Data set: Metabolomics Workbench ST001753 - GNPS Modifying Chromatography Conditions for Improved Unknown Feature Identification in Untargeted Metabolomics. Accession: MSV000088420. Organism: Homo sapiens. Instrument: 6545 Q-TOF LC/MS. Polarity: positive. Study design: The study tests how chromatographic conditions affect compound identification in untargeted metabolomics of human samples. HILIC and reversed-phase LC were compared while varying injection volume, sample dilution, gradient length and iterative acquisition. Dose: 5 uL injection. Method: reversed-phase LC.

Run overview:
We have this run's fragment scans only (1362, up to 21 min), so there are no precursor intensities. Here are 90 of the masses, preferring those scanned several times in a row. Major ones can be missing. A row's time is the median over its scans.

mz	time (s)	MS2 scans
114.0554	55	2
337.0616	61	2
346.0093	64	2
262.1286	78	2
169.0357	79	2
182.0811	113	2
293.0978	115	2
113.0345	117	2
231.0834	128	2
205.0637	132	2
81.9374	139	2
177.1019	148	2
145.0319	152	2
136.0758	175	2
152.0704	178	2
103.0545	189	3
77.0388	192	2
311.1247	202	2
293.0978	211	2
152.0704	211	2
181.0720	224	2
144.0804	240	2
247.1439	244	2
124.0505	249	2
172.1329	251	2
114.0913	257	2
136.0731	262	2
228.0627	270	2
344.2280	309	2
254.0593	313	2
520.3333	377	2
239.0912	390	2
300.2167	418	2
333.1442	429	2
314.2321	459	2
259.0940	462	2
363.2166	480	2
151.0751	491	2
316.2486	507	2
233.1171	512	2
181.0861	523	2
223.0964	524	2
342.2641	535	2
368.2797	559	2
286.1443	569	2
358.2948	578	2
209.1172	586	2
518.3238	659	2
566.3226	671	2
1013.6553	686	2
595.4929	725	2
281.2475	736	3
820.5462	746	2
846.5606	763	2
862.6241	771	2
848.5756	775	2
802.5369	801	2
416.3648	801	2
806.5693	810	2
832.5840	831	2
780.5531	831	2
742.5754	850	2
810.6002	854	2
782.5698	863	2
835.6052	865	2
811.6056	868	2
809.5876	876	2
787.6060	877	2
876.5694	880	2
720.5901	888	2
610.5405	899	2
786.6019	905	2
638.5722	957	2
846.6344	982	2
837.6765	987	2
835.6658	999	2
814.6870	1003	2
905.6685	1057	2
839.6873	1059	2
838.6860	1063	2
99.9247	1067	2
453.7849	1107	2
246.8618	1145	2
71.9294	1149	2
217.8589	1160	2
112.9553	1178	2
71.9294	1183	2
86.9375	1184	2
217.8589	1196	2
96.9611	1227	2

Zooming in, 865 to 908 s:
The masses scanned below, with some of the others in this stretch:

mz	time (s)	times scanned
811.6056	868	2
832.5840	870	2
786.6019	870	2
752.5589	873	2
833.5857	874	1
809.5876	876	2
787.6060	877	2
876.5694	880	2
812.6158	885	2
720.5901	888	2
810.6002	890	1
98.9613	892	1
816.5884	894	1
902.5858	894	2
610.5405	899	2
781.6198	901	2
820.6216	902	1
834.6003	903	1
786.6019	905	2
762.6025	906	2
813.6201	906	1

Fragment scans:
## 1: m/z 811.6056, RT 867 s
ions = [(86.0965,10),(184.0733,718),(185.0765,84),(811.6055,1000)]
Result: [M+H]+ of PC 38:4, C46H84NO8P. What was isolated is the M+1 isotope of that ion. Confidence 0.91.

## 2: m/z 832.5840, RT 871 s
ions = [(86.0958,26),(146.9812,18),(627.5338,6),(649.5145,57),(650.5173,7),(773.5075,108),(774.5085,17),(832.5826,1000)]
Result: Ion C48H83NO8P+, likely [M+H]+ of C48H82NO8P; structure open. A better scan would help confirm this. Confidence 0.84.
Annotated peaks:
- m/z 86.0958 C5H12N+
- m/z 627.5338 C41H71O4+
- m/z 649.5145 C36H74O7P+
- m/z 773.5075 C45H74O8P+ (loss of C3H9N)
- m/z 832.5826 C48H83NO8P+ (precursor)

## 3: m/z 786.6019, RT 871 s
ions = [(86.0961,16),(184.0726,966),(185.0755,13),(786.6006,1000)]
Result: Ion formula C44H85NO8P+; adduct and structure open. Confidence 1.00.
Annotated peaks:
- m/z 184.0726 C5H15NO4P+
- m/z 786.6006 C44H85NO8P+ (precursor)

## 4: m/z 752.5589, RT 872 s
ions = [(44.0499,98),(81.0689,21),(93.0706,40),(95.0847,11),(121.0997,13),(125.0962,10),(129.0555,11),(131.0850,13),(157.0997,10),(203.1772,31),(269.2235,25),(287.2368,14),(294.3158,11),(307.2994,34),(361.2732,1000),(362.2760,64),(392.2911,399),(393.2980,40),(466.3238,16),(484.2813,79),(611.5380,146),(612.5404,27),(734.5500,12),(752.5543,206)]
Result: [M+H]+ of PE O-38:5, C43H78NO7P. Confidence 0.97.
Annotated peaks:
- m/z 44.0499 C2H6N+
- m/z 361.2732 C23H37O3+
- m/z 392.2911 C20H43NO4P+
- m/z 393.2980 C24H41O4+
- m/z 484.2813 C25H43NO6P+
- m/z 611.5380 C41H71O3+
- m/z 752.5543 C43H79NO7P+ (precursor)

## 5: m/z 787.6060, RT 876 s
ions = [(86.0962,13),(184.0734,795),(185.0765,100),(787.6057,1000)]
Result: Ion formula probably C44H85NO8P+. Confidence 0.90. Class: Glycerophospholipids. What was isolated is the M+1 isotope of that ion.

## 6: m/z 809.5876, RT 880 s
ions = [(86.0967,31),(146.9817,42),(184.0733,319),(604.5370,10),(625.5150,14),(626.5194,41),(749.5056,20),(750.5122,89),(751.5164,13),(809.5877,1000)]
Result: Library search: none. Formula: undetermined. Mass differences fit C3H9N to 750.5122. Low-mass fragments fit 86.0967 C5H12N+.

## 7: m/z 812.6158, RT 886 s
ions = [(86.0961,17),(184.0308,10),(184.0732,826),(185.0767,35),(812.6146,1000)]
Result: Ion C46H87NO8P+, likely [M+H]+ of C46H86NO8P; structure open. Confidence 0.94.
Annotated peaks:
- m/z 184.0732 C5H15NO4P+
- m/z 812.6146 C46H87NO8P+ (precursor)

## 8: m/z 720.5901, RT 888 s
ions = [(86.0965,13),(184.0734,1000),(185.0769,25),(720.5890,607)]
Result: Ion C40H83NO7P+, likely [M+H]+ of C40H82NO7P; structure open. Confidence 0.91.
Annotated peaks:
- m/z 184.0734 C5H15NO4P+
- m/z 720.5890 C40H83NO7P+ (precursor)

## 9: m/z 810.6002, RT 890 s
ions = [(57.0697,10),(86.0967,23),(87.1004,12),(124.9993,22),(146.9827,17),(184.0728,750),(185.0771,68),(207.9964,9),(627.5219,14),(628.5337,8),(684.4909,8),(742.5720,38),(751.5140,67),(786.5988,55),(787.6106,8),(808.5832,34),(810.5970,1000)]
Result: Ion formula C44H86NNaO8P+; adduct and structure open. Confidence 0.95.

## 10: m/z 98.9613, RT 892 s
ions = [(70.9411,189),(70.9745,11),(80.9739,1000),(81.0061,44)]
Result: Likely inorganic or metal-containing ion. Confidence 0.80.

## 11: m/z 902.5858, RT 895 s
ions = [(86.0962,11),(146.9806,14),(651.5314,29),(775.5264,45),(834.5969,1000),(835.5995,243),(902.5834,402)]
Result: Ion formula probably C49H86NNaO10P+. Another ion of the same compound would help confirm this. Confidence 0.69.

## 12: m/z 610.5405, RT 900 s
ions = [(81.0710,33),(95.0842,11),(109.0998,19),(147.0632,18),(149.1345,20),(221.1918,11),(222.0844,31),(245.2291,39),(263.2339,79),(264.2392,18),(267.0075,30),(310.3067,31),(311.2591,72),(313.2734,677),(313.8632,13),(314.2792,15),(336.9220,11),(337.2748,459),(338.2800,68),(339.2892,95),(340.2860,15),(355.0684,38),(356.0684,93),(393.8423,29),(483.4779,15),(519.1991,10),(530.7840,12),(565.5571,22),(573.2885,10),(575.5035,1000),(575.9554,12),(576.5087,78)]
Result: The fragments point to diacylglycerol: DG 16:0_18:2, C37H68O5, [M+NH4]+.
Annotated peaks:
- m/z 313.2734 C19H37O3+
- m/z 337.2748 C21H37O3+
- m/z 339.2892 C21H39O3+
- m/z 575.5035 C37H67O4+ (loss of H2O + NH3)

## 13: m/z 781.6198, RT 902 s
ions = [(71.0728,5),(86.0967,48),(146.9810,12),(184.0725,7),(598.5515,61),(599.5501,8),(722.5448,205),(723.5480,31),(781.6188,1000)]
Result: [M+Na]+ of SM 38:1;O2, C43H87N2O6P. Confidence 0.97.
Annotated peaks:
- m/z 86.0967 C5H12N+
- m/z 146.9810 C2H5NaO4P+
- m/z 598.5515 C38H73NNaO2+
- m/z 722.5448 C40H78NNaO6P+ (loss of C3H9N)
- m/z 781.6188 C43H87N2NaO6P+ (precursor)

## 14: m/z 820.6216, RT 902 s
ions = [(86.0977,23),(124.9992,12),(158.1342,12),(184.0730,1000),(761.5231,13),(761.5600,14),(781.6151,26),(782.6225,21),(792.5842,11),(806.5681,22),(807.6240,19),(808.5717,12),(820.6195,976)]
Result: [M+H]+ of PC O-40:6, C48H86NO7P (rule-based lipid annotation). Only the total of carbons and double bonds is known.
Annotated peaks:
- m/z 184.0730 C5H15NO4P+
- m/z 820.6195 C48H87NO7P+ (precursor)

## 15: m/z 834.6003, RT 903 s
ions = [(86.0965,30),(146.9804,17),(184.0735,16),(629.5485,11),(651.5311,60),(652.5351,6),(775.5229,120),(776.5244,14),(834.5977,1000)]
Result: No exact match. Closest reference: PC 36:2 ([M+Na]+ 808.5827), shifted by +26.0157 (+C2H2). Likely C46H86NO8P, observed as [M+Na]+. Reads as C2H2 more (two carbons and a double bond).
Annotated peaks:
- m/z 86.0965 C5H12N+
- m/z 775.5229 C43H77NaO8P+ (loss of C3H9N)
- m/z 834.5977 C46H86NNaO8P+ (precursor)

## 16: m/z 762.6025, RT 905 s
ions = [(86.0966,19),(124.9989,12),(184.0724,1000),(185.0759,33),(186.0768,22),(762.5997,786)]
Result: Level 3: PC 34:0 | C42H84NO8P | [M+H]+.
Annotated peaks:
- m/z 184.0724 C5H15NO4P+
- m/z 762.5997 C42H85NO8P+ (precursor)

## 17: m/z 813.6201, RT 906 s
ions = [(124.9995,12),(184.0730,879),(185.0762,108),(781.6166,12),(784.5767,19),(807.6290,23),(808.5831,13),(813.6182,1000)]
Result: [M+H]+ of PC 38:3, C46H86NO8P. What was isolated is the M+1 isotope of that ion. Confidence 0.92.

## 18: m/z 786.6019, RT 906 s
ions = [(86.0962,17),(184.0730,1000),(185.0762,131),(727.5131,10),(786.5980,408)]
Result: Ion formula C44H85NO8P+; adduct and structure open. Confidence 1.00.
Annotated peaks:
- m/z 184.0730 C5H15NO4P+
- m/z 786.5980 C44H85NO8P+ (precursor)

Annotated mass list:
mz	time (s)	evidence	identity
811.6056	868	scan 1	perhaps an isotope peak of C46H85NO8P+
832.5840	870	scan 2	probably C48H82NO8P [M+H]+
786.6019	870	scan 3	C44H85NO8P+
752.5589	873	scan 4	PE O-38:5, C43H78NO7P [M+H]+
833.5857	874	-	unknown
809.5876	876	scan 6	unknown
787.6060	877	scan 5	perhaps an isotope peak of C44H85NO8P+
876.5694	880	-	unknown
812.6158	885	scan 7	probably C46H86NO8P [M+H]+
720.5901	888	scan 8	probably C40H82NO7P [M+H]+
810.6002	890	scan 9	C44H86NNaO8P+
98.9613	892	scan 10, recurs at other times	probably an inorganic or metal-containing ion (perhaps background, or a peak's tail)
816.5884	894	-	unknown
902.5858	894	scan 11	tentatively C49H86NNaO10P+
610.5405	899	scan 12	DG 16:0_18:2, C37H68O5 [M+NH4]+
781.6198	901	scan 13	SM 38:1;O2, C43H87N2O6P [M+Na]+
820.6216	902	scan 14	PC O-40:6, C48H86NO7P [M+H]+
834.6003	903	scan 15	probably C46H86NO8P [M+Na]+
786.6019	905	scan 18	C44H85NO8P+
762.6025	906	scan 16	PC 34:0, C42H84NO8P [M+H]+
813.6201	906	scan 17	perhaps an isotope peak of C46H87NO8P+